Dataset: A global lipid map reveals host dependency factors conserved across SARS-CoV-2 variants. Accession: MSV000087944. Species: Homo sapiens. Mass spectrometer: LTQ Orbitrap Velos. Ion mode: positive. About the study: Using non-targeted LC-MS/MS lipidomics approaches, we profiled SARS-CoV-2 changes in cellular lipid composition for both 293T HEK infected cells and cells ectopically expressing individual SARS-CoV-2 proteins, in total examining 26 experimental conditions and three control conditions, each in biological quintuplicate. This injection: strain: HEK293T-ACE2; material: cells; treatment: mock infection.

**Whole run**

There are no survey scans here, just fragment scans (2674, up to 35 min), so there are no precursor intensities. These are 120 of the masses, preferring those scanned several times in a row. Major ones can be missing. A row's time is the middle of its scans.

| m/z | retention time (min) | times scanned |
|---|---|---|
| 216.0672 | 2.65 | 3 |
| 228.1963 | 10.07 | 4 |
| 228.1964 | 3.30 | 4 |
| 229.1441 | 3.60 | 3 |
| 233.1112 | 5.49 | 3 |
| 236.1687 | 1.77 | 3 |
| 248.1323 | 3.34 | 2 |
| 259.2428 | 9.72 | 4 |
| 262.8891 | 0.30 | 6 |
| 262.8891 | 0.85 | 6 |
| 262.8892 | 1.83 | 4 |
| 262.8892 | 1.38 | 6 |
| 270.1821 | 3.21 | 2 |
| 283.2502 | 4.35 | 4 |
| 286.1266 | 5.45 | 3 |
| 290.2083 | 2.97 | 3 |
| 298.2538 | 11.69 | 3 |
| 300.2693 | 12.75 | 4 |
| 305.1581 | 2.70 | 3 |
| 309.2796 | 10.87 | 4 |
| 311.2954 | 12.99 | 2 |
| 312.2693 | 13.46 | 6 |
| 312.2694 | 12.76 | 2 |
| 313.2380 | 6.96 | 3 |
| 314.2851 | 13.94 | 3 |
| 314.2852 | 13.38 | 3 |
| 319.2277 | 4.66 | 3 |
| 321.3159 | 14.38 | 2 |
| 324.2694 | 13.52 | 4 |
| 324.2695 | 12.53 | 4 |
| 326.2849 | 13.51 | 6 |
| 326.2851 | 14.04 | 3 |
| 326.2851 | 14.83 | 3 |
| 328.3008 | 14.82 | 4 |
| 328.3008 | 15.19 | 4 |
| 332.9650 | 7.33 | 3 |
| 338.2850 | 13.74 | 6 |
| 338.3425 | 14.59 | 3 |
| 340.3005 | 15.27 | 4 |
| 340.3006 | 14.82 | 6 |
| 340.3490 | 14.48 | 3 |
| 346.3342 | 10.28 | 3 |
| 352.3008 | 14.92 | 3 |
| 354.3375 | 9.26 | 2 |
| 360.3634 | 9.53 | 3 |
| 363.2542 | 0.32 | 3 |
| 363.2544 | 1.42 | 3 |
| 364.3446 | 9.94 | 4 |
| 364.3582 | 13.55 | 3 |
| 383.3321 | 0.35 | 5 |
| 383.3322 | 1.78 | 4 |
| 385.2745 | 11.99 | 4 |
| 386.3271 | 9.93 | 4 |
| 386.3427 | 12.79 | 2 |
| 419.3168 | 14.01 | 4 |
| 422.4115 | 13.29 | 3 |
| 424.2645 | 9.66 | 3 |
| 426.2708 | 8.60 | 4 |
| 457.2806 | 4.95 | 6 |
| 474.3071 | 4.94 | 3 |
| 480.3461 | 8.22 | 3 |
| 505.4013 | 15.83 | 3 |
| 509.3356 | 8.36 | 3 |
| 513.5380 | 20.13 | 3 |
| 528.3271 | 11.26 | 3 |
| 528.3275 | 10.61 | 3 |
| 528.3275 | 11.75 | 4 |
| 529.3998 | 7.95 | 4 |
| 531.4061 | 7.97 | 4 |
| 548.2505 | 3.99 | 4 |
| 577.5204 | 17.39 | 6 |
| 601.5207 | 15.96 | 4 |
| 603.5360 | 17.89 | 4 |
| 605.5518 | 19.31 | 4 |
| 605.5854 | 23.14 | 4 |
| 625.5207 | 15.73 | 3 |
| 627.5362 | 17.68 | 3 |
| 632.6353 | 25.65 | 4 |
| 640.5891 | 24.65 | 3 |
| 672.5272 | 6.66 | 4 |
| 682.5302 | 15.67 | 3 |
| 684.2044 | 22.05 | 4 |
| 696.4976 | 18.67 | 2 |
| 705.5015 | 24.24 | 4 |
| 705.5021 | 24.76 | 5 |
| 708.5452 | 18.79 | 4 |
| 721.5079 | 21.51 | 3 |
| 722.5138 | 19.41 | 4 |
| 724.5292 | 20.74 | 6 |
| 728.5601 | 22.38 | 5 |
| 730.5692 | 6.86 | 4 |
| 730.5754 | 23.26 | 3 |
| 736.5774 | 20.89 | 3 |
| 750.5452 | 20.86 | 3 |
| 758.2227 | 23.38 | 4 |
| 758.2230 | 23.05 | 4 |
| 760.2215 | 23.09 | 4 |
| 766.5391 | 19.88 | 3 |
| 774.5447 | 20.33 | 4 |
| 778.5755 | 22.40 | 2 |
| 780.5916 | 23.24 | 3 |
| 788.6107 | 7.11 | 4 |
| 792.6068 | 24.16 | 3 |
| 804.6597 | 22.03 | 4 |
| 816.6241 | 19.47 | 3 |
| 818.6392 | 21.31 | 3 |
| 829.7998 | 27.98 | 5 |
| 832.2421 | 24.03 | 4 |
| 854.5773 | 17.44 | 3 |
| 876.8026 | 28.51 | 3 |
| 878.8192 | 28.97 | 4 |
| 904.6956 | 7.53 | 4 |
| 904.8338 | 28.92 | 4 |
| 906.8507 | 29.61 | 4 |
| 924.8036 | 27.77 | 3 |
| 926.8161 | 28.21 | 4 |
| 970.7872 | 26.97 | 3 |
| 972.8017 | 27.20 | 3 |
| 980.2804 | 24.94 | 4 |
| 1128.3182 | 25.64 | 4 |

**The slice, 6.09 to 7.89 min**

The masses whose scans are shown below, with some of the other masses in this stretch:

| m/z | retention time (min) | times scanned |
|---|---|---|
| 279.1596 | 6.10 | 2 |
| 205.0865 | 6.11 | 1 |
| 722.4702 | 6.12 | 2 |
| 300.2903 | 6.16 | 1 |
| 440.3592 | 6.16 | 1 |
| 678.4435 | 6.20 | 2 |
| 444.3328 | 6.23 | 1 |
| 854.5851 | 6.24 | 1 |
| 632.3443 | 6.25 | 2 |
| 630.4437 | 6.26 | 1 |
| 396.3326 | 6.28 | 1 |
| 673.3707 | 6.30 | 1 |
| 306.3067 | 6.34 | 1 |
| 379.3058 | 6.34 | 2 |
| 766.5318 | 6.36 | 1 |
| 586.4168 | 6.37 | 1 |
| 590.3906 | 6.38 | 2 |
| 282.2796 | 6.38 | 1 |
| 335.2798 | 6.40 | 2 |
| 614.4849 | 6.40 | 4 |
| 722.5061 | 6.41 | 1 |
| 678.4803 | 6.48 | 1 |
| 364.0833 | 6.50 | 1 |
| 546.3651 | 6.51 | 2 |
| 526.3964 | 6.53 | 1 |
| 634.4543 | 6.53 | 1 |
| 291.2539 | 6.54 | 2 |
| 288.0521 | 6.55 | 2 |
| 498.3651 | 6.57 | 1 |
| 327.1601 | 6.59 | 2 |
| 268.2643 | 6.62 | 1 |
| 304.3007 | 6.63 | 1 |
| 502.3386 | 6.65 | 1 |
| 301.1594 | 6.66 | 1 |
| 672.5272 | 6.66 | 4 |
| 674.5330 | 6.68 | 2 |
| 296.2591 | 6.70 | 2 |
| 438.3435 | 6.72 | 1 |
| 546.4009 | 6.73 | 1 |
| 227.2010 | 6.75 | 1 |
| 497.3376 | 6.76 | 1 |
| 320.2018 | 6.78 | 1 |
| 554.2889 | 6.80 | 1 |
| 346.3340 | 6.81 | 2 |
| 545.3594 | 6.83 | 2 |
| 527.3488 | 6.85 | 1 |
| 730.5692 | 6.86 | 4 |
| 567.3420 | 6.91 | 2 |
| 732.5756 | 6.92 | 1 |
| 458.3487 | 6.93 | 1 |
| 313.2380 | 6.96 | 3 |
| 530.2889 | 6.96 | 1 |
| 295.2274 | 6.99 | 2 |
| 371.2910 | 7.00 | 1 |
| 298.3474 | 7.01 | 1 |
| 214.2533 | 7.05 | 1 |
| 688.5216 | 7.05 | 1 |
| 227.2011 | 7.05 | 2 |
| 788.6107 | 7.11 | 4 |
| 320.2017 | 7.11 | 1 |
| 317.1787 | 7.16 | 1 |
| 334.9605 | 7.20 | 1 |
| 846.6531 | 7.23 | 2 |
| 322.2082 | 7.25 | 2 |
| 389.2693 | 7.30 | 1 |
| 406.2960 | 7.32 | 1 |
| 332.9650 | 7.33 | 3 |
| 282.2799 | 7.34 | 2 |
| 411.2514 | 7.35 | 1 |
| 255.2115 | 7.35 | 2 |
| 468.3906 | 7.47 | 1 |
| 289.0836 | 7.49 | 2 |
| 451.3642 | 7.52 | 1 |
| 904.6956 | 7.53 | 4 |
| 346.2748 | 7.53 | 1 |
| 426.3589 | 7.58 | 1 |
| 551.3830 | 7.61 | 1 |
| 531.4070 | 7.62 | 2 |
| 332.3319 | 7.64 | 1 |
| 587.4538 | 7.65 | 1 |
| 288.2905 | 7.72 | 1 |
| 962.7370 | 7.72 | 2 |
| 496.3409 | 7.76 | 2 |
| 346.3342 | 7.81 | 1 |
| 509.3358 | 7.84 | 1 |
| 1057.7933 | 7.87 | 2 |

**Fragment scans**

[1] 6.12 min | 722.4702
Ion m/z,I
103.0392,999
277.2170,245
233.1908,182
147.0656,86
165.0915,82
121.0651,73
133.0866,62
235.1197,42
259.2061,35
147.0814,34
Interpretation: Tentatively CC(C)(C)CC(C)(C)c1ccc(OCCOCCOCCOCCOCCOCCOCCOCCOCCOCCOCC(=O)O)cc1 (C36H64O13, [M+NH4]+). Confidence 0.54.
Possible structures for C36H64O13 [M+NH4]+ (probability): 54% CC(C)(C)CC(C)(C)c1ccc(OCCOCCOCCOCCOCCOCCOCCOCCOCCOCCOCC(=O)O)cc1 | 14% CCCCCCCCc1ccc(OCCOCCOCCOCCOCCOCCOCCOCCOCCOCCOCC(=O)O)cc1 | 32% something else
Peaks: 103.0392 = C4H7O3+ | 121.0651 = C8H9O+ | 133.0866 = C6H13O3+ | 147.0656 = C6H11O4+ | 165.0915 = C10H13O2+ | 233.1908 = C16H25O+ | 277.2170 = C18H29O2+

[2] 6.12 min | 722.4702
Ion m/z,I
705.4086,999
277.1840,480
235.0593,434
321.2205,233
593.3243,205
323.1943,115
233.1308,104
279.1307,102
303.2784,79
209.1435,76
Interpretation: Ion formula C36H68NO13+; adduct and structure open. A better scan would help confirm this.

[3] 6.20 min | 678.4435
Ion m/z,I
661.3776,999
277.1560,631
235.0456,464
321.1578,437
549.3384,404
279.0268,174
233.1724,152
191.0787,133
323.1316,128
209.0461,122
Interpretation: Ion formula C34H64NO12+; adduct and structure open. A better scan would help confirm this.

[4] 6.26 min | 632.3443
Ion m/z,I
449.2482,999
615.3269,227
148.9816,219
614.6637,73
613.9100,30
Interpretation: Ion formula C34H50NO10+; adduct and structure open. A better scan would help confirm this. Some main peaks are unassigned, so the spectrum may be mixed.

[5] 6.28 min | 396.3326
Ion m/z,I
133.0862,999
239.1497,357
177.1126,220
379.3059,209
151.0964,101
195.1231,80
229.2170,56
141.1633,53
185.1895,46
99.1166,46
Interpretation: Ion C20H46NO6+, likely [M+NH4]+ of C20H42O6; structure open. Confidence 0.99.
Possible structures for C20H42O6 [M+NH4]+ (probability): 46% 2-[2-[2-[2-(2-decoxyethoxy)ethoxy]ethoxy]ethoxy]ethanol, CCCCCCCCCCOCCOCCOCCOCCOCCO | 5% CCCCCC(C)CCCOCCOCCOCCOCCOCCO | 5% CCCCCCC(C)CCOCCOCCOCCOCCOCCO | 4% CC(C)CCCCCCCOCCOCCOCCOCCOCCO | 3% CCCCCCCC(C)COCCOCCOCCOCCOCCO | 37% something else
Peaks: 99.1166 = C7H15+ | 133.0862 = C6H13O3+ | 141.1633 = C10H21+ | 151.0964 = C6H15O4+ | 177.1126 = C8H17O4+ | 195.1231 = C8H19O5+ | 239.1497 = C10H23O6+ | 379.3059 = C20H43O6+

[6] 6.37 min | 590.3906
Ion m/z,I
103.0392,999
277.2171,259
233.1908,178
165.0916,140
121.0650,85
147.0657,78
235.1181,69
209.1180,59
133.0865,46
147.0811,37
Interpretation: Ion C30H56NO10+, likely [M+NH4]+ of C30H52O10; structure open. Confidence 0.94.
Possible structures for C30H52O10 [M+NH4]+ (probability): 18% CC(C)(C)CC(C)(C)c1ccc(OCCOCCOCCOCCOCCOCCOCCOCC(=O)O)cc1 (in silico) | 7% CCCCCCCCc1ccc(OCCOCCOCCOCCOCCOCCOCCOCC(=O)O)cc1 | 75% something else
Peaks: 103.0392 = C4H7O3+ | 121.0650 = C8H9O+ | 133.0865 = C6H13O3+ | 147.0657 = C6H11O4+ | 165.0916 = C10H13O2+ | 209.1180 = C12H17O3+ | 233.1908 = C16H25O+ | 235.1181 = C10H19O6+ | 277.2171 = C18H29O2+

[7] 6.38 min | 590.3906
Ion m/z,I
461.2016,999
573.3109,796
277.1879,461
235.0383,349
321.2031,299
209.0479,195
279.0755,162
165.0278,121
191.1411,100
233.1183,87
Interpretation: Ion formula C30H56NO10+; adduct and structure open. A better scan would help confirm this. Some main peaks are unassigned, so the spectrum may be mixed.

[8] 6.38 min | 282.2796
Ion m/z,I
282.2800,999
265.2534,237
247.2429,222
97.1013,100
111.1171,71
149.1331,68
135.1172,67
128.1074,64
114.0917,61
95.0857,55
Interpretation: A weak lead: FA 18:1 amide, C18H35NO, [M+H]+. Confidence 0.61.
Peaks: 95.0857 = C7H11+ | 97.1013 = C7H13+ | 111.1171 = C8H15+ | 114.0917 = C6H12NO+ | 128.1074 = C7H14NO+ | 135.1172 = C10H15+ | 149.1331 = C11H17+ | 247.2429 = C18H31+ | 265.2534 = C18H33O+ | 282.2800 = C18H36NO+ precursor

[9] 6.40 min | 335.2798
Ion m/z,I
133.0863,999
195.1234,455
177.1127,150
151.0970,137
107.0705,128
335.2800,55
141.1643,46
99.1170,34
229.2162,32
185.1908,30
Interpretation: [M+H]+ of C18H38O5; a weak lead is 2-[2-[2-(2-decoxyethoxy)ethoxy]ethoxy]ethanol, CCCCCCCCCCOCCOCCOCCOCCO or something close to it. Confidence 0.63.
Peaks: 107.0705 = C4H11O3+ | 141.1643 = C10H21+ | 151.0970 = C6H15O4+ | 195.1234 = C8H19O5+ | 335.2800 = C18H39O5+ precursor

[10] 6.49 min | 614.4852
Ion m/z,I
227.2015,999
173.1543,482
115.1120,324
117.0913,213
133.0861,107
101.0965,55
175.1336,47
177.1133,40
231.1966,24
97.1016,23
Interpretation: By mass alone: 173.1543 C10H21O2+, 133.0861 C6H13O3+, 117.0913 C6H13O2+, 115.1120 C7H15O+, 101.0965 C6H13O+.

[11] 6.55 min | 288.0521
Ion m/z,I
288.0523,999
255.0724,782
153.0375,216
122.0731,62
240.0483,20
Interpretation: Candidate ion formulas, none certain: C15H14NOS2+, score 0.40; C9H15NNaO6S+, score 0.09.

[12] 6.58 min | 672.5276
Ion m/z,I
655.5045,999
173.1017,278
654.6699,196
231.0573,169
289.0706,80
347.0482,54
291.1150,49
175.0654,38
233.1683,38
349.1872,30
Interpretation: Ion formula C34H74NO11+; adduct and structure open. A better scan would help confirm this.

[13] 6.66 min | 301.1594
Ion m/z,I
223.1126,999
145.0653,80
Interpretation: Ion formula C22H21O+; adduct and structure open. Confidence 0.97.
Peaks: 145.0653 = C10H9O+ | 223.1126 = C16H15O+

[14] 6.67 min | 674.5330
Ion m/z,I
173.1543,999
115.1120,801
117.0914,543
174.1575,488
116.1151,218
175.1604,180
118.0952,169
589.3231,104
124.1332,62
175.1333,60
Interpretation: Best ion formula, uncertain: C34H74NO11+. What was isolated is the M+2 isotope of that ion. Confidence 0.70.

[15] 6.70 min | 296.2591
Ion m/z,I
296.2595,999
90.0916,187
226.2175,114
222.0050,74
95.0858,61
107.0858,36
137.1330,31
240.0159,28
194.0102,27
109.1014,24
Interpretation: Best ion formula, uncertain: C18H34NO2+. Confidence 0.74.
Peaks: 90.0916 = C4H12NO+ | 95.0858 = C7H11+ | 107.0858 = C8H11+ | 109.1014 = C8H13+ | 137.1330 = C10H17+ | 226.2175 = C14H28NO+ | 296.2595 = C18H34NO2+ precursor

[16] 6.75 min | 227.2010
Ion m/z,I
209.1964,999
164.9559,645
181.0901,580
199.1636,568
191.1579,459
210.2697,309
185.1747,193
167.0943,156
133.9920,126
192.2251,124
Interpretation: Best ion formula, uncertain: C14H27O2+. A better scan would help confirm this. Some main peaks are unassigned, so the spectrum may be mixed.

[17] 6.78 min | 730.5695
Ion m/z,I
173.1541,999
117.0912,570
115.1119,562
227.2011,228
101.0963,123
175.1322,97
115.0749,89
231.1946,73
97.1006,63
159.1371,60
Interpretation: Ion C37H80NO12+, likely [M+NH4]+ of C37H76O12; structure open. Confidence 0.90.
Possible structures for C37H76O12 [M+NH4]+ (probability): 38% CCCCOCC(C)OCC(C)OCC(C)OCC(C)OCC(C)OCC(C)OCC(C)OCC(C)OCC(C)OCC(C)OCC(C)O | 13% CCCCOC(C)COC(C)COC(C)COC(C)COC(C)COC(C)COC(C)COC(C)COC(C)COC(C)COC(C)CO | 3% CCCCOCCCOCCCOCCCOCCCOCCCOCCCOCCCOCCCOCCCOCCCOCCCO | 46% something else
Peaks: 97.1006 = C7H13+ | 101.0963 = C6H13O+ | 115.0749 = C6H11O2+ | 115.1119 = C7H15O+ | 117.0912 = C6H13O2+ | 173.1541 = C10H21O2+ | 227.2011 = C14H27O2+

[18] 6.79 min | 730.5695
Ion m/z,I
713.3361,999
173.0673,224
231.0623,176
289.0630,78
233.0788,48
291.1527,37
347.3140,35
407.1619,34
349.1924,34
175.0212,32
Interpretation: Best ion formula, uncertain: C37H80NO12+. A better scan would help confirm this. Some main peaks are unassigned, so the spectrum may be mixed.

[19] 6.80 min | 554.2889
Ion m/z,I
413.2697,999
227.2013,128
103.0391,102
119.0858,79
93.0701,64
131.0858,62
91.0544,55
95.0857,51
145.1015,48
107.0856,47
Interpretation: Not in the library, but it fragments like LPE 22:6 offset by +27.9949 = +CO. That gives C28H44NO8P ([M+H]+). The link is tentative.
Peaks: 91.0544 = C7H7+ | 93.0701 = C7H9+ | 95.0857 = C7H11+ | 107.0856 = C8H11+ | 119.0858 = C9H11+ | 131.0858 = C10H11+ | 145.1015 = C11H13+ | 413.2697 = C26H37O4+

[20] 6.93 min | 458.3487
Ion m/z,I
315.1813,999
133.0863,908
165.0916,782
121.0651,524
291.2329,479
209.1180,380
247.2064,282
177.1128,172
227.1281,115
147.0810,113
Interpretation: Ion C25H48NO6+, likely [M+NH4]+ of C25H44O6; structure open. Confidence 1.00.
Possible structures for C25H44O6 [M+NH4]+ (probability): 43% CCCCCCC(C)(C)c1ccc(OCCOCCOCCOCCOCCO)cc1 | 11% CCCCCCCCCc1ccc(OCCOCCOCCOCCOCCO)cc1 | 4% CCCCCC(C)(CC)c1ccc(OCCOCCOCCOCCOCCO)cc1 | 4% CCC(C)CCC(CC)c1ccc(OCCOCCOCCOCCOCCO)cc1 | 38% something else
Peaks: 121.0651 = C8H9O+ | 147.0810 = C10H11O+ | 165.0916 = C10H13O2+ | 209.1180 = C12H17O3+ | 227.1281 = C12H19O4+ | 247.2064 = C17H27O+ | 315.1813 = C16H27O6+

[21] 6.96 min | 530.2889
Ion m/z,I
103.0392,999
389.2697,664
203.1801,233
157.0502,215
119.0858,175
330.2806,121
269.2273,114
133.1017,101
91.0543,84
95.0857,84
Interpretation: Ion C26H45NO8P+, likely [M+H]+ of C26H44NO8P; structure open. Confidence 0.98.
Possible structures for C26H44NO8P [M+H]+ (probability): 7% CCCCCC=CCC=CCC=CCC=CCCCC(=O)OCC(COP(=O)(O)OCCN)OC=O (in silico) | 6% CCCCCC=CCC=CCC=CCC=CCCCC(=O)OC(COC=O)COP(=O)(O)OCCN (in silico) | 87% something else
Peaks: 91.0543 = C7H7+ | 95.0857 = C7H11+ | 103.0392 = C4H7O3+ | 119.0858 = C9H11+ | 133.1017 = C10H13+ | 157.0502 = C7H9O4+ | 203.1801 = C15H23+ | 269.2273 = C20H29+ | 330.2806 = C22H36NO+ | 389.2697 = C24H37O4+

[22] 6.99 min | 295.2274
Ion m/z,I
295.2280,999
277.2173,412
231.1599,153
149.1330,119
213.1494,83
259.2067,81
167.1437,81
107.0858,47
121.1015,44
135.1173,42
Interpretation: Ion formula C18H31O3+; adduct and structure open. Confidence 1.00.
Peaks: 107.0858 = C8H11+ | 121.1015 = C9H13+ | 135.1173 = C10H15+ | 149.1330 = C11H17+ | 167.1437 = C11H19O+ | 213.1494 = C12H21O3+ | 259.2067 = C18H27O+ | 277.2173 = C18H29O2+ | 295.2280 = C18H31O3+ precursor

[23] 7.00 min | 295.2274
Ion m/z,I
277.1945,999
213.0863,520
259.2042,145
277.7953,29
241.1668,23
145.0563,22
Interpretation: Ion formula C18H31O3+; adduct and structure open. A better scan would help confirm this. Some main peaks are unassigned, so the spectrum may be mixed.

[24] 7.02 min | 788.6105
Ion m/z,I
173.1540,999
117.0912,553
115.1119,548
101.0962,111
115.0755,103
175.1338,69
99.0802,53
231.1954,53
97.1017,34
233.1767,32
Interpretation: Ion C40H86NO13+, likely [M+NH4]+ of C40H82O13; structure open. Confidence 0.88.
Possible structures for C40H82O13 [M+NH4]+ (probability): 49% CCCCOCC(C)OCC(C)OCC(C)OCC(C)OCC(C)OCC(C)OCC(C)OCC(C)OCC(C)OCC(C)OCC(C)OCC(C)O | 15% CCCCOC(C)COC(C)COC(C)COC(C)COC(C)COC(C)COC(C)COC(C)COC(C)COC(C)COC(C)COC(C)CO | 36% something else
Peaks: 99.0802 = C6H11O+ | 101.0962 = C6H13O+ | 115.0755 = C6H11O2+ | 115.1119 = C7H15O+ | 117.0912 = C6H13O2+ | 173.1540 = C10H21O2+ | 175.1338 = C9H19O3+ | 231.1954 = C13H27O3+

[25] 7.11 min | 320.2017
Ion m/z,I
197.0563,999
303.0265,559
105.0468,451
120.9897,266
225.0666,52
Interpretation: Best ion formula, uncertain: C22H26NO+. A better scan would help confirm this. Some main peaks are unassigned, so the spectrum may be mixed.

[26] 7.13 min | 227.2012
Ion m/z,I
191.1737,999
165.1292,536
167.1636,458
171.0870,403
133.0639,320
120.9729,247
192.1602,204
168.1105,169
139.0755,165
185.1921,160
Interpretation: Ion formula C14H27O2+; adduct and structure open. A better scan would help confirm this. Some main peaks are unassigned, so the spectrum may be mixed.

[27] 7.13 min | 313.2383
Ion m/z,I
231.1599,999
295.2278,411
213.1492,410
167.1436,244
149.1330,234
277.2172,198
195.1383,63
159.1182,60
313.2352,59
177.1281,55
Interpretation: Ion formula C18H33O4+; adduct and structure open. Confidence 1.00.
Possible structures for C18H32O4 [M+H]+ (probability): 7% C=CCCCCOC(=O)CCCCCCCCCCC(=O)O (in silico) | 5% 1,8-dioxacycloicosane-9,20-dione, O=C1CCCCCCCCCCC(=O)OCCCCCCO1 | 88% something else
Peaks: 149.1330 = C11H17+ | 159.1182 = C12H15+ | 167.1436 = C11H19O+ | 195.1383 = C12H19O2+ | 213.1492 = C12H21O3+ | 231.1599 = C12H23O4+ | 277.2172 = C18H29O2+ | 295.2278 = C18H31O3+ | 313.2352 = C18H33O4+ precursor

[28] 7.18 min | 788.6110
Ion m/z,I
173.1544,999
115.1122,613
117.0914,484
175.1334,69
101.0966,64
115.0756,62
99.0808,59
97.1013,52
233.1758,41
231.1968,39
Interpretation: Ion C40H86NO13+, likely [M+NH4]+ of C40H82O13; structure open. Confidence 0.88. Likely class: Organooxygen compounds.
Possible structures for C40H82O13 [M+NH4]+ (probability): 49% CCCCOCC(C)OCC(C)OCC(C)OCC(C)OCC(C)OCC(C)OCC(C)OCC(C)OCC(C)OCC(C)OCC(C)OCC(C)O | 15% CCCCOC(C)COC(C)COC(C)COC(C)COC(C)COC(C)COC(C)COC(C)COC(C)COC(C)COC(C)COC(C)CO | 36% something else
Peaks: 97.1013 = C7H13+ | 99.0808 = C6H11O+ | 101.0966 = C6H13O+ | 115.0756 = C6H11O2+ | 115.1122 = C7H15O+ | 117.0914 = C6H13O2+ | 173.1544 = C10H21O2+ | 175.1334 = C9H19O3+ | 233.1758 = C12H25O4+

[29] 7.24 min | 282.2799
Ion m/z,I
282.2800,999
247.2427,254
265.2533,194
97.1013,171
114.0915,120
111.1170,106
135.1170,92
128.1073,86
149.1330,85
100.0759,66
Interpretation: Lipid FA 18:1 amide (C18H35NO, [M+H]+), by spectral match.
Peaks: 97.1013 = C7H13+ | 100.0759 = C5H10NO+ | 111.1170 = C8H15+ | 114.0915 = C6H12NO+ | 128.1073 = C7H14NO+ | 135.1170 = C10H15+ | 149.1330 = C11H17+ | 247.2427 = C18H31+ | 265.2533 = C18H33O+ | 282.2800 = C18H36NO+ precursor

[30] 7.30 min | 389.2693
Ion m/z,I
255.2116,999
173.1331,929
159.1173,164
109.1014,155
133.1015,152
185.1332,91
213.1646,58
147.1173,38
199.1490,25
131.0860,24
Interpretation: Ion formula C24H37O4+; adduct and structure open. Confidence 1.00.
Peaks: 109.1014 = C8H13+ | 133.1015 = C10H13+ | 159.1173 = C12H15+ | 173.1331 = C13H17+ | 185.1332 = C14H17+ | 213.1646 = C16H21+ | 255.2116 = C19H27+

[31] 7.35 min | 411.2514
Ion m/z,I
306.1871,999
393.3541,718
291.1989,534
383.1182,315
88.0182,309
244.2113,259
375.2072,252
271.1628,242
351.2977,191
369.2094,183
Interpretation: Best ion formula, uncertain: C24H36NaO4+. This ion alone may not settle the call. Some main peaks are unassigned, so the spectrum may be mixed.

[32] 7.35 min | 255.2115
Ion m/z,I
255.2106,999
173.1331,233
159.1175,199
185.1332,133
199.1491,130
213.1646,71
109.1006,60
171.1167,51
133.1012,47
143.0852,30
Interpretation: Ion formula C19H27+; adduct and structure open. Confidence 1.00.
Possible structures (probability): 33% 18-Norabieta-8,11,13-trien-4-ol, CC(C)c1ccc2c(c1)CCC1C(C)(O)CCCC21C as [M+H-H2O]+ | 17% C=C1CCCC2(C)c3ccc(C(C)C)cc3CCC12 as [M+H]+ | 4% CC1=CCC2(C)c3ccc(C(C)C)cc3CCC2C1 as [M+H]+ | 46% something else
Peaks: 109.1006 = C8H13+ | 133.1012 = C10H13+ | 143.0852 = C11H11+ | 159.1175 = C12H15+ | 171.1167 = C13H15+ | 173.1331 = C13H17+ | 185.1332 = C14H17+ | 199.1491 = C15H19+ | 213.1646 = C16H21+ | 255.2106 = C19H27+ precursor

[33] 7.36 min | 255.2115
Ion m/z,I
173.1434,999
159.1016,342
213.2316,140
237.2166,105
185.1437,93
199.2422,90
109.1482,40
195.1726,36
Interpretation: Ion formula C19H27+; adduct and structure open. A better scan would help confirm this. Some main peaks are unassigned, so the spectrum may be mixed.

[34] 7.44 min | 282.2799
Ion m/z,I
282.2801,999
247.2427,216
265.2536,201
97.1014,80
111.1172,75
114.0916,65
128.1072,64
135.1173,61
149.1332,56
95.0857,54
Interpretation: A weak lead: FA 18:1 amide, C18H35NO, [M+H]+. Confidence 0.61.
Peaks: 95.0857 = C7H11+ | 97.1014 = C7H13+ | 111.1172 = C8H15+ | 114.0916 = C6H12NO+ | 128.1072 = C7H14NO+ | 135.1173 = C10H15+ | 149.1332 = C11H17+ | 247.2427 = C18H31+ | 265.2536 = C18H33O+ | 282.2801 = C18H36NO+ precursor

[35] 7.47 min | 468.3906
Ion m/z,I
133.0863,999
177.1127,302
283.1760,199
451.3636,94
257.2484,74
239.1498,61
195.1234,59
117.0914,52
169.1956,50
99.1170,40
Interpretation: Ion C24H54NO7+, likely [M+NH4]+ of C24H50O7; structure open. Confidence 1.00. Likely class: Organooxygen compounds.
Possible structures for C24H50O7 [M+NH4]+ (probability): 55% Hexaethylene glycol monododecyl ether, CCCCCCCCCCCCOCCOCCOCCOCCOCCOCCO | 45% something else
Peaks: 99.1170 = C7H15+ | 117.0914 = C6H13O2+ | 169.1956 = C12H25+ | 195.1234 = C8H19O5+ | 239.1498 = C10H23O6+ | 257.2484 = C16H33O2+ | 283.1760 = C12H27O7+ | 451.3636 = C24H51O7+

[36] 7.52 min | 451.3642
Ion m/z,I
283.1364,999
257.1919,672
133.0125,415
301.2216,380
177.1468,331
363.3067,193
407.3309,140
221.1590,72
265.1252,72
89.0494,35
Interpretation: Appears at about the same time as scan 35, and the two masses fit one molecule, C24H50O7, as [M+NH4]+ there and [M+H]+ here. So this ion is probably C24H51O7+.

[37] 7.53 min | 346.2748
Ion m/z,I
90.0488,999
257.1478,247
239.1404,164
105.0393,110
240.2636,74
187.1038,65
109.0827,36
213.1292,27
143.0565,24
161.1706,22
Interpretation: Best ion formula, uncertain: C22H36NO2+. A better scan would help confirm this. Some main peaks are unassigned, so the spectrum may be mixed.

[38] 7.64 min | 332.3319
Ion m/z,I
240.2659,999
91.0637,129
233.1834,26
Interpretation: Ion formula C23H42N+; adduct and structure open. Some main peaks are unassigned, so the spectrum may be mixed.

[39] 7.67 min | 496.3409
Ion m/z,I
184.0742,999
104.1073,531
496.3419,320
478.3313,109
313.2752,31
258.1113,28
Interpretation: Fragments are those of a lysophosphatidylcholine. Mass fits LPC 16:0, C24H50NO7P, as [M+H]+.
Peaks: 104.1073 = C5H14NO+ | 184.0742 = C5H15NO4P+ | 478.3313 = C24H49NO6P+ | 496.3419 = C24H51NO7P+ precursor

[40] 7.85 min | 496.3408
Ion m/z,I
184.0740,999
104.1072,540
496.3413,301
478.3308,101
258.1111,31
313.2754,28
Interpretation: LPC 16:0, C24H50NO7P, [M+H]+; lysophosphatidylcholine by its class-specific fragments.
Peaks: 104.1072 = C5H14NO+ | 184.0740 = C5H15NO4P+ | 478.3308 = C24H49NO6P+ | 496.3413 = C24H51NO7P+ precursor

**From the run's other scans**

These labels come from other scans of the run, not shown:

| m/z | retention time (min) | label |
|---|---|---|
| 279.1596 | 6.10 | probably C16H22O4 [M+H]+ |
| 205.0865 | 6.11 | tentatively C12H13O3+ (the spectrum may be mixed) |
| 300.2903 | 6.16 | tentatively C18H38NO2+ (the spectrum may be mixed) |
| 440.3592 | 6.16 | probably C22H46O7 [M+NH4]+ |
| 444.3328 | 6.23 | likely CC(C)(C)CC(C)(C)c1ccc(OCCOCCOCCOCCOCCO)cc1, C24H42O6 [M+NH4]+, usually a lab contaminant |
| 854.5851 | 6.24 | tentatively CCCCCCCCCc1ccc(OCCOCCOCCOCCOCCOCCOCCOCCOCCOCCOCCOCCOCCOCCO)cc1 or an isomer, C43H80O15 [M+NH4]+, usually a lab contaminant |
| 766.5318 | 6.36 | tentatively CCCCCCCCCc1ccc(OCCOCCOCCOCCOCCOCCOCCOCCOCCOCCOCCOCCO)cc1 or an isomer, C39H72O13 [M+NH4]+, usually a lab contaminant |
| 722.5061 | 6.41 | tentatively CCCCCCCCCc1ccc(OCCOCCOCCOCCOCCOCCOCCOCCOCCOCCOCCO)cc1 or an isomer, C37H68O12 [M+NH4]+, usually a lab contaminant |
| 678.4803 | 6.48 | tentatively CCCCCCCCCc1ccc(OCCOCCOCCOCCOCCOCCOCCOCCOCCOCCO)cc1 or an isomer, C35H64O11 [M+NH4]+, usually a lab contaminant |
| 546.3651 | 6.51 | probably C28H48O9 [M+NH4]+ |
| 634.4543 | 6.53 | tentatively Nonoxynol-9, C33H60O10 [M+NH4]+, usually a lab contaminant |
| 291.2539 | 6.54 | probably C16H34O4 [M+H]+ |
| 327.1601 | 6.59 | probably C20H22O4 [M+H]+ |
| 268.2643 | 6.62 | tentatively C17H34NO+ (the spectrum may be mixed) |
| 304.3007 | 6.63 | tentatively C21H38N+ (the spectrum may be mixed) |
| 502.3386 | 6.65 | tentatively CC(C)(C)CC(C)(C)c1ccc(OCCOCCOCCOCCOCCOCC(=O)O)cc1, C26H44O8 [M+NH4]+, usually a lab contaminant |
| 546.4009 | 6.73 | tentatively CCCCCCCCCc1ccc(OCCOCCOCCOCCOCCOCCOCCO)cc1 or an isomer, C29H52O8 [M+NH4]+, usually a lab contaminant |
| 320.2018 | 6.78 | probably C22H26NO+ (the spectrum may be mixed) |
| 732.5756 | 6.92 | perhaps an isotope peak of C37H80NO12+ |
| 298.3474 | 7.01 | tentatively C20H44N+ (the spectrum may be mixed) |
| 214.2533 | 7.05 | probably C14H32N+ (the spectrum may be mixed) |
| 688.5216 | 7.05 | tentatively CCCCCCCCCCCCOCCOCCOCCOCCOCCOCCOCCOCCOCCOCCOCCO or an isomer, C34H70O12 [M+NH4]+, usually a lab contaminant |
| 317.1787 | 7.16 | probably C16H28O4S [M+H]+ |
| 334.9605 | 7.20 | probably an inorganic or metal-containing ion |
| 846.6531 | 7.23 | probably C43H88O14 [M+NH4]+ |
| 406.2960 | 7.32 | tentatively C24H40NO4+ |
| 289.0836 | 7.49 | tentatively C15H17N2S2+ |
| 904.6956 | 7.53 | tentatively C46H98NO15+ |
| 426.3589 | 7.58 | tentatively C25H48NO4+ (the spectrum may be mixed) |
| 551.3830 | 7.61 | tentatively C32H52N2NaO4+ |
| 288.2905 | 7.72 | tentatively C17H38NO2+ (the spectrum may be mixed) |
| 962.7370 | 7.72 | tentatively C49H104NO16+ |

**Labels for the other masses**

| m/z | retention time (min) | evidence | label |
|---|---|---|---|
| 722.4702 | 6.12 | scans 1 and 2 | tentatively CC(C)(C)CC(C)(C)c1ccc(OCCOCCOCCOCCOCCOCCOCCOCCOCCOCCOCC(=O)O)cc1, C36H64O13 [M+NH4]+, usually a lab contaminant |
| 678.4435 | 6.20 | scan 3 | probably C34H64NO12+ |
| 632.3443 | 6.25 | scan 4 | probably C34H50NO10+ (the spectrum may be mixed) |
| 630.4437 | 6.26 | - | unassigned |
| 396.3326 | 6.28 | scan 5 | probably C20H42O6 [M+NH4]+ |
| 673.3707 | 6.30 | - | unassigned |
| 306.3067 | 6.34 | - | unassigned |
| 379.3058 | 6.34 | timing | probably [M+H]+ of the molecule that gives 396.3326 (C20H42O6) |
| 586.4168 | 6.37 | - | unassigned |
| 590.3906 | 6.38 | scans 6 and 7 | probably C30H52O10 [M+NH4]+ |
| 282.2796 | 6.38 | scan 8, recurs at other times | tentatively FA 18:1 amide, C18H35NO [M+H]+, usually a lab contaminant (perhaps background, or a peak's tail) |
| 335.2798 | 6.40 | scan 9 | tentatively 2-[2-[2-(2-decoxyethoxy)ethoxy]ethoxy]ethanol or an isomer, C18H38O5 [M+H]+, usually a lab contaminant |
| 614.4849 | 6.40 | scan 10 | unassigned |
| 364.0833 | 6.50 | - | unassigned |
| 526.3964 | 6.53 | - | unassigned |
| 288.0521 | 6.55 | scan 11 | unassigned |
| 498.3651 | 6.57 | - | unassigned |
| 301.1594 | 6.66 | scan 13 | C22H21O+ |
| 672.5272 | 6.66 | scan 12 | probably C34H74NO11+ |
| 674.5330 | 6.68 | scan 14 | perhaps an isotope peak of C34H74NO11+ |
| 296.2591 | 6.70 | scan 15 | tentatively C18H34NO2+ |
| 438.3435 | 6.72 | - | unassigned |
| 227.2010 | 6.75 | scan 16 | tentatively C14H27O2+ (the spectrum may be mixed) |
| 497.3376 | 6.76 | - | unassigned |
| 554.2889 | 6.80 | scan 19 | probably C28H44NO8P [M+H]+ |
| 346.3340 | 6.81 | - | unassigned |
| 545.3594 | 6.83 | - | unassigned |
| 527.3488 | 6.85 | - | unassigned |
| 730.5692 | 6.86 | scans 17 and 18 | probably C37H76O12 [M+NH4]+ |
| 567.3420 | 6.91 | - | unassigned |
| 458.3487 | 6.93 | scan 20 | probably C25H44O6 [M+NH4]+ |
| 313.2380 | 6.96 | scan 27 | C18H33O4+ |
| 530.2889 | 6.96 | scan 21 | probably C26H44NO8P [M+H]+ |
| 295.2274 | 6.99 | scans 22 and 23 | C18H31O3+ |
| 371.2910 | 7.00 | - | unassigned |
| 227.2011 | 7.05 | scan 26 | probably C14H27O2+ (the spectrum may be mixed) |
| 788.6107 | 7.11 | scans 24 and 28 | probably C40H82O13 [M+NH4]+ |
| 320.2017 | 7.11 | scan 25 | tentatively C22H26NO+ (the spectrum may be mixed) |
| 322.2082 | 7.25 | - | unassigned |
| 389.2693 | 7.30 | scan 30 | C24H37O4+ |
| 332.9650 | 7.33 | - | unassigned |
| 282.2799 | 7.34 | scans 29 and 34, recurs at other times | putatively FA 18:1 amide, C18H35NO [M+H]+, usually a lab contaminant (perhaps background, or a peak's tail) |
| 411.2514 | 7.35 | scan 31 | tentatively C24H36NaO4+ (the spectrum may be mixed) |
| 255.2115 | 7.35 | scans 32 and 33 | C19H27+ |
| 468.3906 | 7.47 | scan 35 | probably C24H50O7 [M+NH4]+ |
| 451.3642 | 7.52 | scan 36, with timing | probably [M+H]+ of the molecule that gives 468.3906 (C24H50O7) |
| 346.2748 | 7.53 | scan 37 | tentatively C22H36NO2+ (the spectrum may be mixed) |
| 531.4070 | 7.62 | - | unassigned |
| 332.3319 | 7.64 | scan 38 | probably C23H42N+ (the spectrum may be mixed) |
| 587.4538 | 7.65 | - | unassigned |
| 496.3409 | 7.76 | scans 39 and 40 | LPC 16:0, C24H50NO7P [M+H]+ |
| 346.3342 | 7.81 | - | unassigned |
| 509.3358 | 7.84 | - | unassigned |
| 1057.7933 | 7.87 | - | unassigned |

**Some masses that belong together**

- At 6.28 min, 2 masses probably come from one molecule, C20H42O6: 396.3326 [M+NH4]+ and 379.3058 [M+H]+.
- At 7.47 min, 2 masses probably come from one molecule, C24H50O7: 468.3906 [M+NH4]+ and 451.3642 [M+H]+.